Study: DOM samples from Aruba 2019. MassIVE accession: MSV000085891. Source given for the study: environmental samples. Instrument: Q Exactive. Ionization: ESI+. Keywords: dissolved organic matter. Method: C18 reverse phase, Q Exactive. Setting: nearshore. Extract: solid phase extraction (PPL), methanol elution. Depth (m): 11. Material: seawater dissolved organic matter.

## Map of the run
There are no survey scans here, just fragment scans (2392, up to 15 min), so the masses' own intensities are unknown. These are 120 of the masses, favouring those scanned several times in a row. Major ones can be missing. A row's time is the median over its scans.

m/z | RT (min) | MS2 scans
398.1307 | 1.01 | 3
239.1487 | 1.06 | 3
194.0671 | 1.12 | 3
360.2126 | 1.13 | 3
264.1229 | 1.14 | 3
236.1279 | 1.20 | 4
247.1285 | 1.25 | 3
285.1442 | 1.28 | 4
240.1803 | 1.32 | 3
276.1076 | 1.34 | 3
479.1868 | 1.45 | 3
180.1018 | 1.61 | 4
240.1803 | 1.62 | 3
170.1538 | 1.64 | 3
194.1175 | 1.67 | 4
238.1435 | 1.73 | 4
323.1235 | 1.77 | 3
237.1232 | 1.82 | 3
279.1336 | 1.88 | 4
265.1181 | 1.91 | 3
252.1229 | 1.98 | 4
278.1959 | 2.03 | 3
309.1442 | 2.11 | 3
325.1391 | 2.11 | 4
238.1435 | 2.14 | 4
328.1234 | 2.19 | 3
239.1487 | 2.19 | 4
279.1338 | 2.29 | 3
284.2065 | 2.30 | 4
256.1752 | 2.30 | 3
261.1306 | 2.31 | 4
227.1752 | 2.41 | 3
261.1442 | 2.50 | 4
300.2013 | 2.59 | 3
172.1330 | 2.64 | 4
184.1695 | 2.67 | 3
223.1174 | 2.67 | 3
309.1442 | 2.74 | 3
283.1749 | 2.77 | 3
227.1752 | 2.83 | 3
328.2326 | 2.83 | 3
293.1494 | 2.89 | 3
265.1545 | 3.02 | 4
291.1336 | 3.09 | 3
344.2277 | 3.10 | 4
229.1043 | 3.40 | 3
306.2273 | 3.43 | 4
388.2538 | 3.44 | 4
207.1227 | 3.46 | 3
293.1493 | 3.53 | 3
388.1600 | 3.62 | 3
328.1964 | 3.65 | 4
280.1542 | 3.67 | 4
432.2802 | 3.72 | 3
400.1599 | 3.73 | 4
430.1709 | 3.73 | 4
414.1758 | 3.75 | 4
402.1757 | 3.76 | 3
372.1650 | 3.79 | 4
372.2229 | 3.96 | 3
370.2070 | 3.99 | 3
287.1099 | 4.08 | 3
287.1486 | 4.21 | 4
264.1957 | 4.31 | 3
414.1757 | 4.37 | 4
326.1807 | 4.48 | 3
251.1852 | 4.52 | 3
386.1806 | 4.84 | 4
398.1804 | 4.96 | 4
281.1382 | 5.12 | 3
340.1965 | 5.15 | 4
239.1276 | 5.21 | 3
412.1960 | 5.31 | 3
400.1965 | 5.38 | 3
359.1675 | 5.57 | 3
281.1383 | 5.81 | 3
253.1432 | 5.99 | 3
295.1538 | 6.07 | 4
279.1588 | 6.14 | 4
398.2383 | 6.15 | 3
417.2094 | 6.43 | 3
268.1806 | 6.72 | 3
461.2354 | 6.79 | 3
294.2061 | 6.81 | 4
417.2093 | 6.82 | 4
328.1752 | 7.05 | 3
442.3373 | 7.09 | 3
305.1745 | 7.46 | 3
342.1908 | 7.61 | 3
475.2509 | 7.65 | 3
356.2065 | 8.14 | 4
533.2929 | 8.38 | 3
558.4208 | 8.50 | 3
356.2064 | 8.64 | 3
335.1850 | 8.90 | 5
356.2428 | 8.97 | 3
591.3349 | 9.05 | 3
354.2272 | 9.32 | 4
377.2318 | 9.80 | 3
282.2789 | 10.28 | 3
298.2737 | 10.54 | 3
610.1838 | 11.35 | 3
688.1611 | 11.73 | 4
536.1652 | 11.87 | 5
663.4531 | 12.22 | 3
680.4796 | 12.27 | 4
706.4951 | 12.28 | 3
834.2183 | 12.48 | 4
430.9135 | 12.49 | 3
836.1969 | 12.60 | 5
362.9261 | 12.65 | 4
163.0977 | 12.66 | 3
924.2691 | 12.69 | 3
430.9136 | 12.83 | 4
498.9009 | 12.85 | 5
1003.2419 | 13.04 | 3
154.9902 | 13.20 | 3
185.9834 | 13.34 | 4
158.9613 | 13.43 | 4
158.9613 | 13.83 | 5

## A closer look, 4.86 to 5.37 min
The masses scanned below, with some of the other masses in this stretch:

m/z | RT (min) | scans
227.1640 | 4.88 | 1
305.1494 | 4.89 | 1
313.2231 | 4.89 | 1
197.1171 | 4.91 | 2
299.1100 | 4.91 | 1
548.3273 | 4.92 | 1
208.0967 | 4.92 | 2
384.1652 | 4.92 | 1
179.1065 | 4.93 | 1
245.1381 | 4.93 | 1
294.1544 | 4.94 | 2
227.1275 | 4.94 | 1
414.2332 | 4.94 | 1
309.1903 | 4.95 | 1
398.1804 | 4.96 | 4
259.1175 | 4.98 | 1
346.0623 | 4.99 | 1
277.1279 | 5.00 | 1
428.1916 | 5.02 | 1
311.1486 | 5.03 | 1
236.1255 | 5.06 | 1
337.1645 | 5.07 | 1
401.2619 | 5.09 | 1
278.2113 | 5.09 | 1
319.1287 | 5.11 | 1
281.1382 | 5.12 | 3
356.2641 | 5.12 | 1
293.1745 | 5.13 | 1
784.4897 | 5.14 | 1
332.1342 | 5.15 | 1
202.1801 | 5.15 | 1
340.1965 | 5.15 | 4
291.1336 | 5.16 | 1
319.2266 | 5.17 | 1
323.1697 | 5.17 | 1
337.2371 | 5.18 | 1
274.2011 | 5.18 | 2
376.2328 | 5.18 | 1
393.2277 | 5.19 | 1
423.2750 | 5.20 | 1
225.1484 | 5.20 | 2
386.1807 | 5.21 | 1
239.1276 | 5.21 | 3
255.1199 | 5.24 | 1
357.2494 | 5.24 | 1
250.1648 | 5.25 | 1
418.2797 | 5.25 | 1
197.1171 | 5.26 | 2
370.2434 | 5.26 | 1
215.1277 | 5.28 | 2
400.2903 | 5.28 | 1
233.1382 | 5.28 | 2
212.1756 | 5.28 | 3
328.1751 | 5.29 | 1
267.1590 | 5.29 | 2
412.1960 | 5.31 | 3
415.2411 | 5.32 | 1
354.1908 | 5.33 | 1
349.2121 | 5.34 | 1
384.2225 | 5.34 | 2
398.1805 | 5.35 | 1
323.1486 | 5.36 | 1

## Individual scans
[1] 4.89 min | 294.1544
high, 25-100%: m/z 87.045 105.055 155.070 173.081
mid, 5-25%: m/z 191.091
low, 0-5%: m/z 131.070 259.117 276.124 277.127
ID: Assigned ions: 173.081 C8H13O4+, 155.070 C8H11O3+, 105.055 C4H9O3+, 87.045 C4H7O2+. Tentatively 3R-[3R-(3R-Hydroxybutyryloxy)-butyryloxy)buteric acid, CC(O)CC(=O)OC(C)CC(=O)OC(C)CC(=O)O (C12H20O7, [M+NH4]+). Likely class: Carboxylic acids and derivatives.
Candidates for C12H20O7 [M+NH4]+, with the chance of each: 3R-[3R-(3R-Hydroxybutyryloxy)-butyryloxy)buteric acid, CC(O)CC(=O)OC(C)CC(=O)OC(C)CC(=O)O: 0.70 | none of these: 0.30

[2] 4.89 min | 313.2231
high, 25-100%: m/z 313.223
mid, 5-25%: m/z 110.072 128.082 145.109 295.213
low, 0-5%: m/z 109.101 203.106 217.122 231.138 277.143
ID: Best ion formula, uncertain: C15H29N4O3+.

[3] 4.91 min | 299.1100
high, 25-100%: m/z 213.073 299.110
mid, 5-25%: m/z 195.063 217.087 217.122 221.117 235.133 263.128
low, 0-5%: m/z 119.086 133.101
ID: Appears at about the same time as scan 1, and the two masses fit one molecule, C12H20O7, as [M+NH4]+ there and [M+Na]+ here. The ion is then C12H20NaO7+.
Candidates for C12H20O7 [M+Na]+, with the chance of each: 3R-[3R-(3R-Hydroxybutyryloxy)-butyryloxy)buteric acid, CC(O)CC(=O)OC(C)CC(=O)OC(C)CC(=O)O: 0.49 | none of these: 0.51

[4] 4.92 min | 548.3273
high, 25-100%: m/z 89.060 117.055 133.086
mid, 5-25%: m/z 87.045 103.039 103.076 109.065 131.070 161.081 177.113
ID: Likely formula C23H46O13 ([M+NH4]+, ion C23H50NO13+).
Candidates for C23H46O13 [M+NH4]+, with the chance of each: COC(=O)COCCOCCOCCOCCOCCOCCOCCOCCOCCOCCO: 0.27 | O=C(O)CCOCCOCCOCCOCCOCCOCCOCCOCCOCCOCCO: 0.20 | none of these: 0.53

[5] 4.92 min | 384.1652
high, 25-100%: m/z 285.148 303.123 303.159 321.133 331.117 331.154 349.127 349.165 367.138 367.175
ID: Likely formula C18H22O8 ([M+NH4]+, ion C18H26NO8+).

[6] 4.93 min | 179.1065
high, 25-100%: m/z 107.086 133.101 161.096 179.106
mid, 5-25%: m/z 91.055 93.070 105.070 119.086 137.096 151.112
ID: Peaks explained: 161.096 C11H13O+, 133.101 C10H13+, 107.086 C8H11+. Ion formula C11H15O2+; adduct and structure open.

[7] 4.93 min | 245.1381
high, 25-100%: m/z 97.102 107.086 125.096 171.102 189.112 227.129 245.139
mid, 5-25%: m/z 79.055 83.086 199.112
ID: Ion formula C12H21O5+; adduct and structure open.

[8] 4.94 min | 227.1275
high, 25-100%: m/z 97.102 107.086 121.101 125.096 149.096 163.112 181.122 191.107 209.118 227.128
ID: Ion formula C12H19O4+; adduct and structure open.

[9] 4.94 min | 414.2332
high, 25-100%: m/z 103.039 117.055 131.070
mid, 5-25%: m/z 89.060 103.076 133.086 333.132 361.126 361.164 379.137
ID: Likely formula C17H32O10 ([M+NH4]+, ion C17H36NO10+). Likely class: Carboxylic acids and derivatives.
Candidates for C17H32O10 [M+NH4]+, with the chance of each: CCOC(=O)COCCOCCOCCOCCOCCOCC(=O)OC (in silico): 0.16 | COC(=O)CCOCCOCCOCCOCCOCCOCCC(=O)O: 0.03 | none of these: 0.81

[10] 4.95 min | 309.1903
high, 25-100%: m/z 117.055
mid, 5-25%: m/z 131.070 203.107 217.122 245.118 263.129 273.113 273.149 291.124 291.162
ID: Likely formula C14H28O7 ([M+H]+, ion C14H29O7+).

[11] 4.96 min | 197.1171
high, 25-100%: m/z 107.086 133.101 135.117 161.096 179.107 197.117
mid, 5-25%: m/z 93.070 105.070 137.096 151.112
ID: Loliolide, C11H16O3, [M+H]+, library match (level 2). SMILES CC1(C)CC(O)CC2(C)OC(=O)C=C12. Class: Benzofurans.

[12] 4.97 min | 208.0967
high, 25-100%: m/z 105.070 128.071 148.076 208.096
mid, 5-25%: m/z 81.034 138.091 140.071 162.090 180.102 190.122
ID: Ion formula C11H14NO3+; adduct and structure open.

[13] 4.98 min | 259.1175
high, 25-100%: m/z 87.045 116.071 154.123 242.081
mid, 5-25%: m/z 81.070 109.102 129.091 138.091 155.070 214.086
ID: Best ion formula, uncertain: C12H19O6+. Another ion of the same compound would help confirm this. Some main peaks are unassigned, so the spectrum may be mixed.

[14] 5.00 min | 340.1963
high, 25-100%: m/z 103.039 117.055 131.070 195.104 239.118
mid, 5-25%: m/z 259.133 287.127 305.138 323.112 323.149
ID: Fragment formulas: 131.070 C6H11O3+, 117.055 C5H9O3+, 103.039 C4H7O3+. Likely formula C14H26O8 ([M+NH4]+, ion C14H30NO8+).
Candidates for C14H26O8 [M+NH4]+, with the chance of each: COC(=O)CCOCCOCCOCCOCCC(=O)OC: 0.17 | CCOC(=O)COCCOCCOCCOCC(=O)OCC: 0.14 | COC(=O)CCOCCOCCOCCOCCOC(C)=O: 0.04 | none of these: 0.65

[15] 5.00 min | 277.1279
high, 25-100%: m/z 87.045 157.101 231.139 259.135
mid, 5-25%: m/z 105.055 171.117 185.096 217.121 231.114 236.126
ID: Assigned product ions: 105.055 C4H9O3+, 87.045 C4H7O2+. Best ion formula, uncertain: C12H21O7+.

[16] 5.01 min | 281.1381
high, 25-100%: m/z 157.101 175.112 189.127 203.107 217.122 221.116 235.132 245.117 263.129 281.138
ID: Likely formula C15H20O5 ([M+H]+, ion C15H21O5+).

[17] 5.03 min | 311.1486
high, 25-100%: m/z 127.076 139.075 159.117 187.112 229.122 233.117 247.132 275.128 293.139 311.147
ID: Level 3: related to the [M+H]+ ion of Verrucarol, CC1=CC2OC3CC(O)C(C)(C2(CO)CC1)C31CO1, with +CO2 (+43.9898 Da). 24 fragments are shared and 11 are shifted. Ion C16H23O6+, neutral C16H22O6. The link is tentative.

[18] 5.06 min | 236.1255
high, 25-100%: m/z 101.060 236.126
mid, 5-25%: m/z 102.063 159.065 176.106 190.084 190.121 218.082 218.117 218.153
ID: Assigned ions: 190.121 C10H17NNaO+, 190.084 C9H13NNaO2+, 101.060 C5H9O2+. Best ion formula, uncertain: C11H19NNaO3+.

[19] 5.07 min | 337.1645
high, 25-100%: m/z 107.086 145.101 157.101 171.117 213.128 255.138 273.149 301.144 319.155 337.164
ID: Likely formula C18H24O6 ([M+H]+, ion C18H25O6+).

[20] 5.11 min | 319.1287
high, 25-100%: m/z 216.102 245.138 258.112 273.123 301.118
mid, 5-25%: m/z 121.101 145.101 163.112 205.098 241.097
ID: Ion formula C16H19N2O5+; adduct and structure open.

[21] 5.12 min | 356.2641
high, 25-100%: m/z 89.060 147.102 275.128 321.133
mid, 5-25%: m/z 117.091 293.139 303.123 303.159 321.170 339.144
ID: Assigned ions: 147.102 C7H15O3+, 117.091 C6H13O2+, 89.060 C4H9O2+. Likely formula C16H34O7 ([M+NH4]+, ion C16H38NO7+). Some main peaks are unassigned, so the spectrum may be mixed.

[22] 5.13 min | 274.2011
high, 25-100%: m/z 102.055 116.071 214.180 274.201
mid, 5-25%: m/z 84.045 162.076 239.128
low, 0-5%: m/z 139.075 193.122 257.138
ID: Ion formula C14H28NO4+; adduct and structure open. Likely class: Carboxylic acids and derivatives.

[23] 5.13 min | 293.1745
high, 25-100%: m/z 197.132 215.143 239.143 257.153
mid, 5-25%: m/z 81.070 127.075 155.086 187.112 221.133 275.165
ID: Fragments: 257.153 C17H21O2+, 239.143 C17H19O+, 221.133 C17H17+, 215.143 C15H19O+, 197.132 C15H17+, 155.086 C12H11+. Ion formula C17H25O4+; adduct and structure open.

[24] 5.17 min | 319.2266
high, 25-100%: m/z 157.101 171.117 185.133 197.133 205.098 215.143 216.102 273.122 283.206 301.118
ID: Likely formula C20H30O3 ([M+H]+, ion C20H31O3+).

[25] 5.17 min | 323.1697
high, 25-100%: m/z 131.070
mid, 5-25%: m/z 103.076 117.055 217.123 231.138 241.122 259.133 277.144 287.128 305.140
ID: Elutes with scan 14, and the two masses fit one molecule, C14H26O8, as [M+NH4]+ there and [M+H]+ here. The ion is then C14H27O8+.

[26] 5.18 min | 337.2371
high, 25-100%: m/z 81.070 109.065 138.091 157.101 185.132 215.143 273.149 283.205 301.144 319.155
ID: Fragment formulas: 283.205 C20H27O+, 157.101 C12H13+, 81.070 C6H9+. Likely formula C20H32O4 ([M+H]+, ion C20H33O4+).

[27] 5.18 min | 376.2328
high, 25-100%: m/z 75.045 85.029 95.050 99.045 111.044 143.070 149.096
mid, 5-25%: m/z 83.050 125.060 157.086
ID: Best ion formula, uncertain: C18H34NO7+.

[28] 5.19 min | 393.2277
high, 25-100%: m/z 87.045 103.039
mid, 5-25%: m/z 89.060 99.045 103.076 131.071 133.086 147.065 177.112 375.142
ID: Candidate ion formulas, none certain: C22H33O6+ 0.37. Fragments with one fitting formula: 133.086 C6H13O3+, 103.076 C5H11O2+, 103.039 C4H7O3+, 89.060 C4H9O2+, 87.045 C4H7O2+.

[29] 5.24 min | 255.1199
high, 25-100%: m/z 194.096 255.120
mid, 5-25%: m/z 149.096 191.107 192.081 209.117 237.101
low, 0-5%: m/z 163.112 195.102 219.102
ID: Ion formula C11H20NaO5+; adduct and structure open. Another ion of the same compound would help confirm this.

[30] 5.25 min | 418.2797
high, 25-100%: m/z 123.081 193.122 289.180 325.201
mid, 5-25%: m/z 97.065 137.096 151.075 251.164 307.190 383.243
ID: Best ion formula, uncertain: C21H40NO7+.

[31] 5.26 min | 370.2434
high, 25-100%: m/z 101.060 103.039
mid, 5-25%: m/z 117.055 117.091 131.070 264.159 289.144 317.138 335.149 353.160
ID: Best ion formula, uncertain: C16H36NO8+. This spectrum alone may not be enough to confirm it.

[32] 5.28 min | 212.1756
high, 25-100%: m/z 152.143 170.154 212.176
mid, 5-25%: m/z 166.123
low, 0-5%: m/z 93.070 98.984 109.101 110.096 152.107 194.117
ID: Assigned product ions: 170.154 C10H20NO+, 152.143 C10H18N+. Likely formula C11H21N3O ([M+H]+, ion C11H22N3O+).

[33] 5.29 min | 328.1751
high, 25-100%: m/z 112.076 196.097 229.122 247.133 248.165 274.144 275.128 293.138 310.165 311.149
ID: Assigned product ions: 310.165 C16H24NO5+, 293.138 C16H21O5+. Ion formula C16H26NO6+; adduct and structure open.

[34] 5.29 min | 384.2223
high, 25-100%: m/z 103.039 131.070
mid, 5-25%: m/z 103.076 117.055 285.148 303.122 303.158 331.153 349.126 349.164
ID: Best ion formula, uncertain: C16H34NO9+. This spectrum alone may not be enough to confirm it.
Candidates for C16H30O9 [M+NH4]+, with the chance of each: CCOC(=O)CCOCCOCCOCCOCCOCC(=O)OC: 0.07 | COC(=O)COCCOCCOCCOCCOCCOCC(C)=O (in silico): 0.04 | none of these: 0.89

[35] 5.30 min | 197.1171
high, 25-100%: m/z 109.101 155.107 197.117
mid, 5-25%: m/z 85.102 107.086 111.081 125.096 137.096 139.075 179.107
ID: Ion formula C11H17O3+; adduct and structure open.

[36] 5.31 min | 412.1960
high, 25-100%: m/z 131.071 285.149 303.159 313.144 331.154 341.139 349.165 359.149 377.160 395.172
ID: Likely formula C20H26O8 ([M+NH4]+, ion C20H30NO8+).

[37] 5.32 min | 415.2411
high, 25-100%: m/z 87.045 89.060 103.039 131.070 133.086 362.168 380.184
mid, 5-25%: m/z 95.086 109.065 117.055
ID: Fragments with one fitting formula: 133.086 C6H13O3+, 131.070 C6H11O3+, 103.039 C4H7O3+, 89.060 C4H9O2+, 87.045 C4H7O2+.

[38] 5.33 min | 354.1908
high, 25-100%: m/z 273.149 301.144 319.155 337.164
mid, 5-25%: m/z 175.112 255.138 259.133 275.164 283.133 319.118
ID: Likely formula C18H24O6 ([M+NH4]+, ion C18H28NO6+).

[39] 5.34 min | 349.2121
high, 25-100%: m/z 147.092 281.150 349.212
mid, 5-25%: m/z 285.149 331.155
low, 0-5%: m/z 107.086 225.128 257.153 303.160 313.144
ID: Fragments: 285.149 C18H21O3+, 281.150 C14H21N2O4+, 147.092 C9H11N2+. Best ion formula, uncertain: C19H29N2O4+.

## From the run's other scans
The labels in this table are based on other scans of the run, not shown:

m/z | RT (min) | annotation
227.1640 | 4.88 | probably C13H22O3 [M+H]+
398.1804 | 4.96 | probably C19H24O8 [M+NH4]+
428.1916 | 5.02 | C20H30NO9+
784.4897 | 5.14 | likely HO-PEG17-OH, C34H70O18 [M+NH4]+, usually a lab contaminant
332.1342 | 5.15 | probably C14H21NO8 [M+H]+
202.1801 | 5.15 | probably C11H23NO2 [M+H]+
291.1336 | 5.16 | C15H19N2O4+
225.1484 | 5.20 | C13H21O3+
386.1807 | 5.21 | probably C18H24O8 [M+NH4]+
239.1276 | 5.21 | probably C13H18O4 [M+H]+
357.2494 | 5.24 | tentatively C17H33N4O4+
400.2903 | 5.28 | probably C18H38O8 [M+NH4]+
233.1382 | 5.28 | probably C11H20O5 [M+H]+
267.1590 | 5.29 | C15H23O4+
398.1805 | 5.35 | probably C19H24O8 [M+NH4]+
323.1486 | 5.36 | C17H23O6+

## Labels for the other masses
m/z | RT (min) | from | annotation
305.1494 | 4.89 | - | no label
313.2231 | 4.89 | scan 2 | tentatively C15H29N4O3+
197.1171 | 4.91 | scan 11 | putatively Loliolide, C11H16O3 [M+H]+
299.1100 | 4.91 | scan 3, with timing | probably [M+Na]+ of the molecule that gives 294.1544 (C12H20O7)
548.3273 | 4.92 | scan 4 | probably C23H46O13 [M+NH4]+, in a PEG-type series, so probably a contaminant
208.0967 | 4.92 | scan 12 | C11H14NO3+
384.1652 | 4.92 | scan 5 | probably C18H22O8 [M+NH4]+
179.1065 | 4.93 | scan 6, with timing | probably [M+H-H2O]+ of the molecule that gives 197.1171 (putatively Loliolide)
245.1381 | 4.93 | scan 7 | C12H21O5+
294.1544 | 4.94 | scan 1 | tentatively 3R-[3R-(3R-Hydroxybutyryloxy)-butyryloxy)buteric acid, C12H20O7 [M+NH4]+
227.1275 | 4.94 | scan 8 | C12H19O4+
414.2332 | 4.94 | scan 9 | probably C17H32O10 [M+NH4]+
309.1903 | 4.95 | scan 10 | probably C14H28O7 [M+H]+
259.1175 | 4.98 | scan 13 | tentatively C12H19O6+ (the spectrum may be mixed)
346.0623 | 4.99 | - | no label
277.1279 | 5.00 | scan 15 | tentatively C12H21O7+
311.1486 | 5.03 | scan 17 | probably C16H22O6 [M+H]+
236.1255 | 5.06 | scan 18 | tentatively C11H19NNaO3+
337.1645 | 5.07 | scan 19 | probably C18H24O6 [M+H]+
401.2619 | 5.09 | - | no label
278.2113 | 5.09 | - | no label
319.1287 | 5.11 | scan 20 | C16H19N2O5+
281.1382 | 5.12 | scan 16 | probably C15H20O5 [M+H]+
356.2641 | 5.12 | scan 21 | probably C16H34O7 [M+NH4]+ (the spectrum may be mixed)
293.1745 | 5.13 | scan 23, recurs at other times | C17H25O4+ (perhaps background, or a peak's tail)
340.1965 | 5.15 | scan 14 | probably C14H26O8 [M+NH4]+, in a PEG-type series, so probably a contaminant
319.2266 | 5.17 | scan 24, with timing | probably [M+H-H2O]+ of the molecule that gives 337.2371 (C20H32O4)
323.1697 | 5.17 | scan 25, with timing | probably [M+H]+ of the molecule that gives 340.1965 (C14H26O8), in a PEG-type series, so probably a contaminant
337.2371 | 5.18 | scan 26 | probably C20H32O4 [M+H]+
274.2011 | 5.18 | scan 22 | C14H28NO4+
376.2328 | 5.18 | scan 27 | tentatively C18H34NO7+
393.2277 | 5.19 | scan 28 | no label
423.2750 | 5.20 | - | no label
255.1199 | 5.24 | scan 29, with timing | probably [M+Na]+ of the molecule that gives 233.1382 (C11H20O5)
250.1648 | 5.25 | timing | probably [M+NH4]+ of the molecule that gives 233.1382 (C11H20O5)
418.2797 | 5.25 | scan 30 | tentatively C21H40NO7+
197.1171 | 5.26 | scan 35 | C11H17O3+
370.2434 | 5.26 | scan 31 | tentatively C16H36NO8+
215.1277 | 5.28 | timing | probably [M+H-H2O]+ of the molecule that gives 233.1382 (C11H20O5)
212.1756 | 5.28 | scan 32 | probably C11H21N3O [M+H]+
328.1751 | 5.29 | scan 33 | C16H26NO6+
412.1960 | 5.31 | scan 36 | probably C20H26O8 [M+NH4]+
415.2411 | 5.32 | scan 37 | no label
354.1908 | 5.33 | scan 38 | probably C18H24O6 [M+NH4]+
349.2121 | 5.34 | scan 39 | tentatively C19H29N2O4+
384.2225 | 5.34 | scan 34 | tentatively C16H34NO9+, in a PEG-type series, so probably a contaminant

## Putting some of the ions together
- At 4.91 min, 2 masses probably come from one molecule, putatively Loliolide (C11H16O3): 197.1171 [M+H]+ and 179.1065 [M+H-H2O]+.
- At 4.94 min, 2 masses probably come from one molecule, tentatively 3R-[3R-(3R-Hydroxybutyryloxy)-butyryloxy)buteric acid (C12H20O7): 294.1544 [M+NH4]+ and 299.1100 [M+Na]+.
- At 5.15 min, 2 masses probably come from one molecule, C14H26O8, in a PEG-type series, so probably a contaminant: 340.1965 [M+NH4]+ and 323.1697 [M+H]+.
- At 5.18 min, 2 masses probably come from one molecule, C20H32O4: 337.2371 [M+H]+ and 319.2266 [M+H-H2O]+.
- At 5.28 min, 4 masses probably come from one molecule, C11H20O5: 233.1382 [M+H]+, 255.1199 [M+Na]+, 250.1648 [M+NH4]+ and 215.1277 [M+H-H2O]+.